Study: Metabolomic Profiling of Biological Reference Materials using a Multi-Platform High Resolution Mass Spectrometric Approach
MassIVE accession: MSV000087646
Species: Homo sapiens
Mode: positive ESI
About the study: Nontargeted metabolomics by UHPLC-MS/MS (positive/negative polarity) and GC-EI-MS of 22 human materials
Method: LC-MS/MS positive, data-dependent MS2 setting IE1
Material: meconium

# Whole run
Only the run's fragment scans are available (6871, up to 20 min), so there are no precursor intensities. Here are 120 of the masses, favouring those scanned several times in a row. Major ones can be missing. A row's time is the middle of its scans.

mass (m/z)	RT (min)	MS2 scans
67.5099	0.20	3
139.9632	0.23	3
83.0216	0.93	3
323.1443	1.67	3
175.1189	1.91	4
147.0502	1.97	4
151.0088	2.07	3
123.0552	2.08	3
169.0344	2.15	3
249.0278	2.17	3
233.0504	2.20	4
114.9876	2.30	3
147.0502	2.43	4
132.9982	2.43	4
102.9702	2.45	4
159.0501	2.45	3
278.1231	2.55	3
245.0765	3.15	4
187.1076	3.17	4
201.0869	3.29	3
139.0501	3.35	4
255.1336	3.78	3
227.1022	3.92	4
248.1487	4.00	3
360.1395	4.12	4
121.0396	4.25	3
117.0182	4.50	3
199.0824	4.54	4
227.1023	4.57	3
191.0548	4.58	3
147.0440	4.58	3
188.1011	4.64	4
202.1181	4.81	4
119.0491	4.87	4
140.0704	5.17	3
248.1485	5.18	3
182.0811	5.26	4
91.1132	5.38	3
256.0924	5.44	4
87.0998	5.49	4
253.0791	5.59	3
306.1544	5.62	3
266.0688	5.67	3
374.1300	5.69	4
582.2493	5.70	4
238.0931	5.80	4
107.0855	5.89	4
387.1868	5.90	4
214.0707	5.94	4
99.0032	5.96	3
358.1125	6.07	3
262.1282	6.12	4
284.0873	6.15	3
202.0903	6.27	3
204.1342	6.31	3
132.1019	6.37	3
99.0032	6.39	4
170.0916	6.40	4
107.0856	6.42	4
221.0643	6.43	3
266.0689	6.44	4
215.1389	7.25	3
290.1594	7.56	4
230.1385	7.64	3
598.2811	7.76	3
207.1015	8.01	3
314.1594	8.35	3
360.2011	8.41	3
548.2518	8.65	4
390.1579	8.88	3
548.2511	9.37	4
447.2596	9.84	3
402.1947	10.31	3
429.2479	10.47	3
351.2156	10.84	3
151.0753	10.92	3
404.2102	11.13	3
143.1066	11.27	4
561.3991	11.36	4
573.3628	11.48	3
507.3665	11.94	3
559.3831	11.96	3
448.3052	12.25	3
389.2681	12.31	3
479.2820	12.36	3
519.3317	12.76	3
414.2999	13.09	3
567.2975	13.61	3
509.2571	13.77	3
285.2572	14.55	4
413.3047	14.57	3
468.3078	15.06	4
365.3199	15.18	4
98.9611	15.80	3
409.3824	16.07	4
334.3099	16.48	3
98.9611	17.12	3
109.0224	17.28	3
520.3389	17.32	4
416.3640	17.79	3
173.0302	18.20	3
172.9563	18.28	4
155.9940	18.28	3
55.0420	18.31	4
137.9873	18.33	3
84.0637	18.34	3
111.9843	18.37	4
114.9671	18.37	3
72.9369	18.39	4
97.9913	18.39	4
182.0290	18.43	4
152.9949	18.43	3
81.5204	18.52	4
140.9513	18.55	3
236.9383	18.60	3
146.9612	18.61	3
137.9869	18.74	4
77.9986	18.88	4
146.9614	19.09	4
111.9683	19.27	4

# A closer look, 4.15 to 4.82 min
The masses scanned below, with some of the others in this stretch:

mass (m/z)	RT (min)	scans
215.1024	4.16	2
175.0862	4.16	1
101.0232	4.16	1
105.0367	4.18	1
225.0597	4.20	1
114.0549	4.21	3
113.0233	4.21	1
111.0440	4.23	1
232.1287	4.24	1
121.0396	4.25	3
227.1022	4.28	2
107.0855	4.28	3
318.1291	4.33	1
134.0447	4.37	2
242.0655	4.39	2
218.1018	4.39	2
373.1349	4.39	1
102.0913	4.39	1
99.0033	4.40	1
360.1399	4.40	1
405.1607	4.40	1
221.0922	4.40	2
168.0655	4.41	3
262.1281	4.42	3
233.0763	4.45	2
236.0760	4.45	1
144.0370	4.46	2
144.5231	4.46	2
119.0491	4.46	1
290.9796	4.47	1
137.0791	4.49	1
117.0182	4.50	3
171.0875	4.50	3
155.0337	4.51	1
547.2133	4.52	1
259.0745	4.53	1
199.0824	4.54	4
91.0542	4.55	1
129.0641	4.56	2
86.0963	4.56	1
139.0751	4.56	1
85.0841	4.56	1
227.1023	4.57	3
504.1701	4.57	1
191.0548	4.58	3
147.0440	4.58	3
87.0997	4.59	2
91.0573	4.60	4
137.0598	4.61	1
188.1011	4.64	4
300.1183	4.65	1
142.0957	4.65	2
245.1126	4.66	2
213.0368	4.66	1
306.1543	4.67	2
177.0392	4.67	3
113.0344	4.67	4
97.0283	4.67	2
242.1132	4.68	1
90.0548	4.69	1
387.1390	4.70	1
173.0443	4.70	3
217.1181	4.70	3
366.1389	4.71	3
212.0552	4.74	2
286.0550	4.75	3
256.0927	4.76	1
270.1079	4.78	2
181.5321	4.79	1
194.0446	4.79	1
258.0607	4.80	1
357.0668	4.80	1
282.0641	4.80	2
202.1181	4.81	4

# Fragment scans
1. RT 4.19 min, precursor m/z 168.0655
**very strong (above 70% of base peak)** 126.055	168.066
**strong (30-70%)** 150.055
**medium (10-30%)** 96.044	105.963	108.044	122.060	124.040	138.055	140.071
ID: Composition C8H10NO3+; not identified further. Estimated probability 1.00.

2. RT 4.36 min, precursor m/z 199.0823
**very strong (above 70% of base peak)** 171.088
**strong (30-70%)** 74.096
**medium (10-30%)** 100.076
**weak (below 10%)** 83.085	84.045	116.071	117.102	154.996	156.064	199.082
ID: Assigned product ions: 171.088 C6H11N4O2+, 100.076 C5H10NO+. C7H11N4O3+; most likely C7H10N4O3 as [M+H]+. No structure assigned. Estimated probability 1.00.
Possible structures for C7H10N4O3 [M+H]+ (probability):
- 6-Amino-5-(N-methylformylamino)-1-methyluracil, CN(C=O)c1c(N)n(C)c(=O)[nH]c1=O: 0.23
- not listed: 0.77

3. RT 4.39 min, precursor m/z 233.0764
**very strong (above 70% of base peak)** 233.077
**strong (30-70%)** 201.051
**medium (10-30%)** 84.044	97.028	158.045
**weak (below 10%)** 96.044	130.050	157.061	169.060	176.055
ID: Best ion formula, uncertain: C8H13N2O6+. Estimated probability 0.65.

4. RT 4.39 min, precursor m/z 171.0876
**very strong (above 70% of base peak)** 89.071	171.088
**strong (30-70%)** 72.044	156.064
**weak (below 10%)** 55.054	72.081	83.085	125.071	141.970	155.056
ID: Assigned product ions: 89.071 C3H9N2O+, 72.044 C3H6NO+. Composition C6H11N4O2+; not identified further. May be an in-source fragment. Estimated probability 1.00.

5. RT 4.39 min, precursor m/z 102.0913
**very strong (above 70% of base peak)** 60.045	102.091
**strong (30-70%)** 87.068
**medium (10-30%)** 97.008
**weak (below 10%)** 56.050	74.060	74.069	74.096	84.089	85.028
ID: Composition C5H12NO+; not identified further. Estimated probability 1.00.

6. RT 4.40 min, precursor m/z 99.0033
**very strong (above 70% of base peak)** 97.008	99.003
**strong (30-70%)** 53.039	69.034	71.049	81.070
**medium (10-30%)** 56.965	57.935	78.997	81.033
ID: Precursor loses HF to 78.997. No confident formula. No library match.

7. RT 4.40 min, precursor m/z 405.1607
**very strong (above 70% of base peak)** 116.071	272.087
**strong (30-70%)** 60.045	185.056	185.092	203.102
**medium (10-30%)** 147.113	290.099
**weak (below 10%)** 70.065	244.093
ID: Assigned product ions: 272.087 C10H14N3O6+, 185.092 C8H13N2O3+, 185.056 C7H9N2O4+, 116.071 C5H10NO2+. Best ion formula, uncertain: C15H25N4O9+. Estimated probability 0.51.
Possible structures for C15H24N4O9 [M+H]+ (probability):
- NC(CO)C(=O)NC(CC(=O)O)C(=O)NC(CO)C(=O)N1CCCC1C(=O)O (in silico): 0.10
- not listed: 0.90

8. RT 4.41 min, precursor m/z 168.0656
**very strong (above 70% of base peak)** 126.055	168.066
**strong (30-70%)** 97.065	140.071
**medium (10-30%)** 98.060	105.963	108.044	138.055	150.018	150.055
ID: Composition C8H10NO3+; not identified further. Estimated probability 1.00.

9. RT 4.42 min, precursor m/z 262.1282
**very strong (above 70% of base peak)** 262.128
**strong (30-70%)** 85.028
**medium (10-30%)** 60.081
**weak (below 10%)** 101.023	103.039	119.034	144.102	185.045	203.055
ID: Neutral losses: C3H9N (trimethylamine) to 203.055. Diagnostic: 85.028 acylcarnitine marker, 60.081 protonated trimethylamine. CAR 4:1;O2, C11H19NO6, [M+H]+ (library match). The places of the oxygens and of any double bond are not determined.

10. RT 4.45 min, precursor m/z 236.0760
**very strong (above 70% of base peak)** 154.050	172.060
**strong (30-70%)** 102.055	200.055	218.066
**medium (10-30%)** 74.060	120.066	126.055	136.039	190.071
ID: C8H14NO7+; most likely C8H13NO7 as [M+H]+. No structure assigned. Estimated probability 0.99.
Possible structures for C8H13NO7 [M+H]+ (probability):
- CC(O)C(NC(=O)C(O)CC(=O)O)C(=O)O (in silico): 0.09
- CC(O)C(N)C(=O)OC(=O)CC(O)C(=O)O: 0.04
- 2-[(1-carboxy-2-hydroxypropyl)amino]butanedioic acid, CC(O)C(NC(CC(=O)O)C(=O)O)C(=O)O: 0.04
- not listed: 0.83

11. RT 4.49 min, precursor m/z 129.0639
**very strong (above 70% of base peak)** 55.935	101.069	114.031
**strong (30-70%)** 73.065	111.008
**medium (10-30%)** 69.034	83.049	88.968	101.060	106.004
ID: Precursor loses CO to 101.069. By mass alone: 101.060 C5H9O2+, 83.049 C5H7O+, 73.065 C4H9O+. No confident formula. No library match.

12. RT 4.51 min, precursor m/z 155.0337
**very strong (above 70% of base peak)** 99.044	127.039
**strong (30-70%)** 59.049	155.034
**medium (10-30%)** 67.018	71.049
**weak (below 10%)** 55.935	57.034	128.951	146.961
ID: Peaks explained: 127.039 C6H7O3+, 99.044 C5H7O2+, 71.049 C4H7O+, 67.018 C4H3O+, 57.034 C3H5O+. Composition C7H7O4+; not identified further. Estimated probability 1.00.

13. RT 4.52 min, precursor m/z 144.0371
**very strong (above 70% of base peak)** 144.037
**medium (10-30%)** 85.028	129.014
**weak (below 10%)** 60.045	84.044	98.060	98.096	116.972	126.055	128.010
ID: Best ion formula, uncertain: C6H7O4+. The selected precursor is its M+1 isotope peak.

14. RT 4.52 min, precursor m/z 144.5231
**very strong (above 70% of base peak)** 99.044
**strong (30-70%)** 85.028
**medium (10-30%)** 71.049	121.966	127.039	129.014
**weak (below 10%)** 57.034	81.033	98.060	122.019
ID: No confident formula. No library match.

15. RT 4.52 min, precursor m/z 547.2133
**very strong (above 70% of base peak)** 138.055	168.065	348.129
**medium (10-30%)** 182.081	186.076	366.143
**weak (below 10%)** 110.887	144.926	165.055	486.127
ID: Tentative formulas, best first: C23H35N2O13+ 0.73. Assuming C23H35N2O13+: assigned ions: 348.129 C14H22NO9+, 168.065 C8H10NO3+. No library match.

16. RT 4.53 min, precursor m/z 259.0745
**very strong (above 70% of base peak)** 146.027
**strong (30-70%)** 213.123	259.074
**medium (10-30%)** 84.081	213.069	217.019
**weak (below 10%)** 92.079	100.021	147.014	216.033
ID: Precursor loses CH2O2 to 213.069. Best ion formula, uncertain: C10H15N2O4S+. Estimated probability 0.78.

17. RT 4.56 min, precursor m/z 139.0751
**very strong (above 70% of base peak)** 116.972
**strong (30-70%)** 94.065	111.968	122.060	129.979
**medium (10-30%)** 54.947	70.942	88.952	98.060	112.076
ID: Composition C8H11O2+; not identified further. A better scan would help confirm this. Much of the strong signal is not assigned to this ion.

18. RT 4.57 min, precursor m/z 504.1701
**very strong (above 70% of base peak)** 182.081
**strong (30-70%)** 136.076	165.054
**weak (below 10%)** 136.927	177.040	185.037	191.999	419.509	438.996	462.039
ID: By mass alone: 136.076 C8H10NO+. Commonly read as 136.076 (tyrosine immonium), though other structures fit. Tentative formulas, best first: C21H30NO13+ 0.81. If right, neutral C21H26O13, [M+NH4]+. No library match.

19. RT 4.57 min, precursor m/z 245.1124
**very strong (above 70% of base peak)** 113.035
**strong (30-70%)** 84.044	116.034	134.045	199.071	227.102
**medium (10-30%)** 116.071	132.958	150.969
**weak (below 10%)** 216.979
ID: Precursor loses H2O to 227.102, C2H6O to 199.071, C5H7NO3 to 116.071. C10H17N2O5+; most likely C10H16N2O5 as [M+H]+. No structure assigned. Estimated probability 0.90.
Possible structures for C10H16N2O5 [M+H]+ (probability):
- Glu-Pro, NC(CCC(=O)O)C(=O)N1CCCC1C(=O)O: 0.11
- not listed: 0.89

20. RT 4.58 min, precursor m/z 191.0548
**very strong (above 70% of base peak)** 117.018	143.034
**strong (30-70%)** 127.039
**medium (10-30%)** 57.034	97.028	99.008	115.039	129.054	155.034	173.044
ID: Composition C7H11O6+; not identified further. Estimated probability 1.00.

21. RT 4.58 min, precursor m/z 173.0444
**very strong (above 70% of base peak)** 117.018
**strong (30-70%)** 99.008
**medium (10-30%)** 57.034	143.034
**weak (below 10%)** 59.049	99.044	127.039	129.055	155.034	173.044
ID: Composition C7H9O5+; not identified further. Estimated probability 1.00.

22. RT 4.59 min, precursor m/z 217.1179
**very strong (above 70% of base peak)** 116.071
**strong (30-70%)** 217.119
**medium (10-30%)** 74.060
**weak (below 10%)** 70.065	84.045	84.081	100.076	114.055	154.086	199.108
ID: Level 3: C9H16N2O4 | [M+H]+ | H-thr-pro-oh or isomer | CC(O)C(N)C(=O)N1CCCC1C(=O)O

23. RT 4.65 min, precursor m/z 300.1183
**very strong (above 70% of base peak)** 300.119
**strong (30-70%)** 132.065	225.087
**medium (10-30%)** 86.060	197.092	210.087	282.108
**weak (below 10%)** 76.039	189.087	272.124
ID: Assigned product ions: 225.087 C10H13N2O4+, 132.065 C5H10NO3+. Composition C12H18N3O6+; not identified further. Estimated probability 0.97.
Possible structures for C12H19N3O7 [M+H-H2O]+ (probability):
- NC(CCC(=O)O)C(=O)N1CC(O)CC1C(=O)NCC(=O)O (in silico): 0.12
- NC(CCC(=O)O)C(=O)N1CCC(O)C1C(=O)NCC(=O)O (in silico): 0.04
- not listed: 0.84

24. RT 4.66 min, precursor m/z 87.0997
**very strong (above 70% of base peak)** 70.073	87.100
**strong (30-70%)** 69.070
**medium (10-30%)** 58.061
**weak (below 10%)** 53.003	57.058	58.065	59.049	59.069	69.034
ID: Precursor loses NH3 to 70.073. Composition C5H12N+; not identified further. The selected precursor is its M+1 isotope peak.

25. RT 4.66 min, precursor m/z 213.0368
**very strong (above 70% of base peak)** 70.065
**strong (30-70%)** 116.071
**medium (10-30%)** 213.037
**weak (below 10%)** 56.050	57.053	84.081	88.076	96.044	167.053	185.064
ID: Tentative formulas, best first: C5H13N2O3S2+ 0.09. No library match.

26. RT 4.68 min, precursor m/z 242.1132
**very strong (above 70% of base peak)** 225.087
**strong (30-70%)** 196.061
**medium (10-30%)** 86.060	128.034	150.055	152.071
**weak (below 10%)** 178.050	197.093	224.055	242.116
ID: Composition C10H16N3O4+; not identified further. Estimated probability 0.96.

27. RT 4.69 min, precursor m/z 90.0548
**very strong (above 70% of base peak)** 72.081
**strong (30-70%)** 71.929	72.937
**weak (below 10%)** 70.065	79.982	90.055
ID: Best ion formula, uncertain: C3H8NO2+. Much of the strong signal is not assigned to this ion.

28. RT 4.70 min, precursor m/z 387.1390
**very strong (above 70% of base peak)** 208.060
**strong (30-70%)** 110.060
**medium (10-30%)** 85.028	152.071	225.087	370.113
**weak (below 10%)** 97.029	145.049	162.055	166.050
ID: Fragments: 370.113 C16H20NO9+, 225.087 C10H13N2O4+, 208.060 C10H10NO4+, 152.071 C8H10NO2+, 110.060 C6H8NO+, 85.028 C4H5O2+. Composition C16H23N2O9+; not identified further. Estimated probability 1.00.

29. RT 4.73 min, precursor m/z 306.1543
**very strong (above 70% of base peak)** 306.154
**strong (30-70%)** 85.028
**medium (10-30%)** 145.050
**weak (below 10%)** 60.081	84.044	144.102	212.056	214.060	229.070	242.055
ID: Likely the lipid CAR 6:1;O3 (C13H23NO7, [M+H]+). Estimated probability 0.84.

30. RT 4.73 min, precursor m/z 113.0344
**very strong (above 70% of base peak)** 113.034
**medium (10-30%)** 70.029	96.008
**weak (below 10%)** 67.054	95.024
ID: Precursor loses NH3 to 96.008, HNCO to 70.029. Fragment formulas: 96.008 C4H2NO2+, 95.024 C4H3N2O+, 70.029 C3H4NO+. [M+H]+ of C4H4N2O2, probably Uracil, O=c1cc[nH]c(=O)[nH]1. Estimated probability 0.81.
Possible structures for C4H4N2O2 [M+H]+ (probability):
- Uracil, O=c1cc[nH]c(=O)[nH]1: 0.81
- not listed: 0.19

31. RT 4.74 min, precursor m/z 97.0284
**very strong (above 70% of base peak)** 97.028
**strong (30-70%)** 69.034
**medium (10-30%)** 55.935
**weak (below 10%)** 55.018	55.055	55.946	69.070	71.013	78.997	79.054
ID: Precursor loses CO to 69.034. Best ion formula, uncertain: C5H5O2+. May be an in-source fragment. Estimated probability 0.62.

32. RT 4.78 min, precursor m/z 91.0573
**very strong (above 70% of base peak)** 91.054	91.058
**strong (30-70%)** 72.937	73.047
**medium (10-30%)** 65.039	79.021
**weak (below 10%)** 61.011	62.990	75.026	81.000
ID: Precursor loses H2O to 73.047. No confident formula. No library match.

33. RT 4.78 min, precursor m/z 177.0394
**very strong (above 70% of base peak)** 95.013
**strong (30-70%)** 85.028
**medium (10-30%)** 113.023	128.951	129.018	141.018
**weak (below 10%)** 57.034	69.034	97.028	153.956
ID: Neutral formula C6H8O6 ([M+H]+); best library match Ascorbic acid, SMILES O=C1OC(C(O)CO)C(O)=C1O. Alternative with the same formula: OCC(O)c1oc(O)c(O)c1O.

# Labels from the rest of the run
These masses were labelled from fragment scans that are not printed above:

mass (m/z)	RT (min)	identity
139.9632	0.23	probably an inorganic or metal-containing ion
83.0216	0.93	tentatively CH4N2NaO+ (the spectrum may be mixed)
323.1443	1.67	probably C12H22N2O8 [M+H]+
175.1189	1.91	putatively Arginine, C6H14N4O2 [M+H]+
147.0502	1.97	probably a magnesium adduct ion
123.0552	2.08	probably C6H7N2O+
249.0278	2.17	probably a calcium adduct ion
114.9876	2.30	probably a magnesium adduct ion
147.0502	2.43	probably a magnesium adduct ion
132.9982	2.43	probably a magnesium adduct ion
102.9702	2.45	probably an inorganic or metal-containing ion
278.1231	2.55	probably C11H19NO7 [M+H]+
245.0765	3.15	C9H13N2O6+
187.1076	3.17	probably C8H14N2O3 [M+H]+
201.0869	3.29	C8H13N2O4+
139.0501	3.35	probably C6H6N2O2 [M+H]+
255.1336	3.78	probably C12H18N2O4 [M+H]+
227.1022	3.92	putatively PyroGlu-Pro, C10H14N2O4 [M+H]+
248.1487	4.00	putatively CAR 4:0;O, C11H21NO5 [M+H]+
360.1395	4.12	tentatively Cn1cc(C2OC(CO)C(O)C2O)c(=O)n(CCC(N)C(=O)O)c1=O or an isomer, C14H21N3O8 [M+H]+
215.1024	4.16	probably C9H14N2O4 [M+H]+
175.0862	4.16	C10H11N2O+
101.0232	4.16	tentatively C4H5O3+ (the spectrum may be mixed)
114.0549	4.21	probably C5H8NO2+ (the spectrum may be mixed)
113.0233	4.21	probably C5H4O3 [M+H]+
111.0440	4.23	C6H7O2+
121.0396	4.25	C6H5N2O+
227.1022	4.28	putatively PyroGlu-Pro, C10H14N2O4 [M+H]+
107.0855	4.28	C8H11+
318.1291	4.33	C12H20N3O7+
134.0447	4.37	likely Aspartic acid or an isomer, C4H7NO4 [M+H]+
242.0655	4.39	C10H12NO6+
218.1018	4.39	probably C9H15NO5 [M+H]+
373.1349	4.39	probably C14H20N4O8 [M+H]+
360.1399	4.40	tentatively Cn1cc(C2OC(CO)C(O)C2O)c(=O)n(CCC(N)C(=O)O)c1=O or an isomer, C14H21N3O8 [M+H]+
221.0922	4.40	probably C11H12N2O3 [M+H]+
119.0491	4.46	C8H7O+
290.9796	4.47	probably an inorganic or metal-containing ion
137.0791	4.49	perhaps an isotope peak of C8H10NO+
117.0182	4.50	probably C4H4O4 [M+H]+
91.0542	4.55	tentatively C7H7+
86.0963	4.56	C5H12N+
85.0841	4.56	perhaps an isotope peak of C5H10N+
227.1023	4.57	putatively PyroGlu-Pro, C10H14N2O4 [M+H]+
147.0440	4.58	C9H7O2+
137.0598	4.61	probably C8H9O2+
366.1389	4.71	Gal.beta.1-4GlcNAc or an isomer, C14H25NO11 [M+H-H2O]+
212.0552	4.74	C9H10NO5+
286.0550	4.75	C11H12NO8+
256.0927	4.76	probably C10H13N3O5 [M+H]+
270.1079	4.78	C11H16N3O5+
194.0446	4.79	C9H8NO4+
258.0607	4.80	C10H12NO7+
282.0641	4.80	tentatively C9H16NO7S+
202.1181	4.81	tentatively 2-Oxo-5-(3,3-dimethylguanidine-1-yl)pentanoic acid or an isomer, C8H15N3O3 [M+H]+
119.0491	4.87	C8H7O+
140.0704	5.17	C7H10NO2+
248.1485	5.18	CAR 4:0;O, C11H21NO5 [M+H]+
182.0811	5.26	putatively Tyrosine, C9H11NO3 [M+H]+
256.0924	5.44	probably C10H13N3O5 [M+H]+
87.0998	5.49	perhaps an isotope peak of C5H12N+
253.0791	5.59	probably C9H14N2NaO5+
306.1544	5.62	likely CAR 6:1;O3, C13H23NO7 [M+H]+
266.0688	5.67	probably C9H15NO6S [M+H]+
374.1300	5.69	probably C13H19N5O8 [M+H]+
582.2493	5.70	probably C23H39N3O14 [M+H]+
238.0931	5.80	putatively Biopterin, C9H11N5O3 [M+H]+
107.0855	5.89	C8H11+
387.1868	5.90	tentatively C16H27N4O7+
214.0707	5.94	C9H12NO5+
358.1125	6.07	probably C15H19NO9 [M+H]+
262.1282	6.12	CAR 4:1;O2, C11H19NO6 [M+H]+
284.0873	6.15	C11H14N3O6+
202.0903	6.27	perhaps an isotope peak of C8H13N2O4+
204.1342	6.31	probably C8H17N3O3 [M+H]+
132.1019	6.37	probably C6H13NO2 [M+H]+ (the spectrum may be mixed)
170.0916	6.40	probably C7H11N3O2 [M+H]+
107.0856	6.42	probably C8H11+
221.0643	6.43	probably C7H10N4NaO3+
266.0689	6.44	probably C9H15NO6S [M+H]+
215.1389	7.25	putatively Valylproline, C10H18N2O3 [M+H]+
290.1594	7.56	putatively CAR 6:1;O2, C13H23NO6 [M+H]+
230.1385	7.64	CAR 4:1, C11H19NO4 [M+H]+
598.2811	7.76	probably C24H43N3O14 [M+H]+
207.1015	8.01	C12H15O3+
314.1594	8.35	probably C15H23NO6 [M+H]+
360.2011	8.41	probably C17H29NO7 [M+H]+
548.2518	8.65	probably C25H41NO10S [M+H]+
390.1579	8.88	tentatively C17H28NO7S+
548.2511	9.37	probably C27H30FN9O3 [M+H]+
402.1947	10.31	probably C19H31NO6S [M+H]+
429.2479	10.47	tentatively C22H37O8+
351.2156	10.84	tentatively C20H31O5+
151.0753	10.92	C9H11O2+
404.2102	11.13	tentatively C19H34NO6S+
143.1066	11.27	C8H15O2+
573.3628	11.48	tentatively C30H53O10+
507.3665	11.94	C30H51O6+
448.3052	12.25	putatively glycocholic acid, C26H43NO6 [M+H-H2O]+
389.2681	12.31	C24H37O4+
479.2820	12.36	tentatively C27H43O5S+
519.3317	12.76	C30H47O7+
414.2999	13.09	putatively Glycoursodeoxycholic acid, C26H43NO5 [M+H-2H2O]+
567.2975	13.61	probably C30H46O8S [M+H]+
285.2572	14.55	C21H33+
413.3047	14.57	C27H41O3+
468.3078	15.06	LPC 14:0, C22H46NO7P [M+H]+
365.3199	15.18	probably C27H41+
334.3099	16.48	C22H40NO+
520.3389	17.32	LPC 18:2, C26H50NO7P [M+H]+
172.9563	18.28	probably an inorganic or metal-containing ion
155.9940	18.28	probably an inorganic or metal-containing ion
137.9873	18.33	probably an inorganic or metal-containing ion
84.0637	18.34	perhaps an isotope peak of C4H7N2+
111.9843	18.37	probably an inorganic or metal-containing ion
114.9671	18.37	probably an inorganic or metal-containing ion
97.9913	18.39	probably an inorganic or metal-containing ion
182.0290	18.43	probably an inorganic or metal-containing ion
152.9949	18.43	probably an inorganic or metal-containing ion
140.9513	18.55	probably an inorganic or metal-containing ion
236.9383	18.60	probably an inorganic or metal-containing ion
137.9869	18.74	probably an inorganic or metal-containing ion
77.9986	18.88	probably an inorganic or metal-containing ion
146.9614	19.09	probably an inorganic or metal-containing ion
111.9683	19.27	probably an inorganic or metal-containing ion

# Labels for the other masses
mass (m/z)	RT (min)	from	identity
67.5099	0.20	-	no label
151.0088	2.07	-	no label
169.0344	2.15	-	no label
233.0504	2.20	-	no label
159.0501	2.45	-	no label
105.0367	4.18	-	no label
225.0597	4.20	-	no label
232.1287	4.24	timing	probably [M+NH4]+ of the molecule that gives 215.1024 (C9H14N2O4)
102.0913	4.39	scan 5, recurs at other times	C5H12NO+ (perhaps background, or a peak's tail)
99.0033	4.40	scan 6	no label
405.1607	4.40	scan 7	tentatively C15H25N4O9+
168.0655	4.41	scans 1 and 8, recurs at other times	C8H10NO3+ (perhaps background, or a peak's tail)
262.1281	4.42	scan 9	putatively CAR 4:1;O2, C11H19NO6 [M+H]+
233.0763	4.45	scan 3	tentatively C8H13N2O6+
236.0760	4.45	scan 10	probably C8H13NO7 [M+H]+
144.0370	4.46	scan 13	perhaps an isotope peak of C6H7O4+
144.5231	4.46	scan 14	no label
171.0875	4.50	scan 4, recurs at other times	C6H11N4O2+ (perhaps background, or a peak's tail)
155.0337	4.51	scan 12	C7H7O4+
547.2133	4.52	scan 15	no label
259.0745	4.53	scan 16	tentatively C10H15N2O4S+
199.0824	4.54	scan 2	probably C7H10N4O3 [M+H]+
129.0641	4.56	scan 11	no label
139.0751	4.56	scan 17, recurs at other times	probably C8H11O2+ (the spectrum may be mixed) (perhaps background, or a peak's tail)
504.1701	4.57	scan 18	no label
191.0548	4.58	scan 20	C7H11O6+
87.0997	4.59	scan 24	perhaps an isotope peak of C5H12N+
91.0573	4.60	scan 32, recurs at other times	no label (perhaps background, or a peak's tail)
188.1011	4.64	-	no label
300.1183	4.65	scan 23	C12H18N3O6+
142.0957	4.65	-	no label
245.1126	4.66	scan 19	probably C10H16N2O5 [M+H]+
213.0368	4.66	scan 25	no label
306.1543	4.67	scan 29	likely CAR 6:1;O3, C13H23NO7 [M+H]+
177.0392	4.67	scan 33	putatively Ascorbic acid or an isomer, C6H8O6 [M+H]+
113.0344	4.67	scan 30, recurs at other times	likely Uracil, C4H4N2O2 [M+H]+ (perhaps background, or a peak's tail)
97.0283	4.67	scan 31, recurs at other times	tentatively C5H5O2+ (perhaps background, or a peak's tail)
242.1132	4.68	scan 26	C10H16N3O4+
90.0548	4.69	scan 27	tentatively C3H8NO2+ (the spectrum may be mixed)
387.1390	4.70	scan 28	C16H23N2O9+
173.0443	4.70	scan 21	C7H9O5+
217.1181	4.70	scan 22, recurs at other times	tentatively H-thr-pro-oh or an isomer, C9H16N2O4 [M+H]+ (perhaps background, or a peak's tail)
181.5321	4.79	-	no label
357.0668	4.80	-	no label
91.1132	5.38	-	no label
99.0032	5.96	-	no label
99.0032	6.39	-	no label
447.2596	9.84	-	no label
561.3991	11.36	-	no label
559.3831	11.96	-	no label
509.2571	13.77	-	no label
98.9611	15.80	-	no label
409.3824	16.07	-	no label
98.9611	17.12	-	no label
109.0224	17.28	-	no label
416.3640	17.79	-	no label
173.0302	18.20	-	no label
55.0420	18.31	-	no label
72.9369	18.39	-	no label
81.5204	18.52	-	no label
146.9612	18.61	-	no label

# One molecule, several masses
- At 4.16 min, 2 masses probably come from one molecule, C9H14N2O4: 215.1024 [M+H]+ and 232.1287 [M+NH4]+.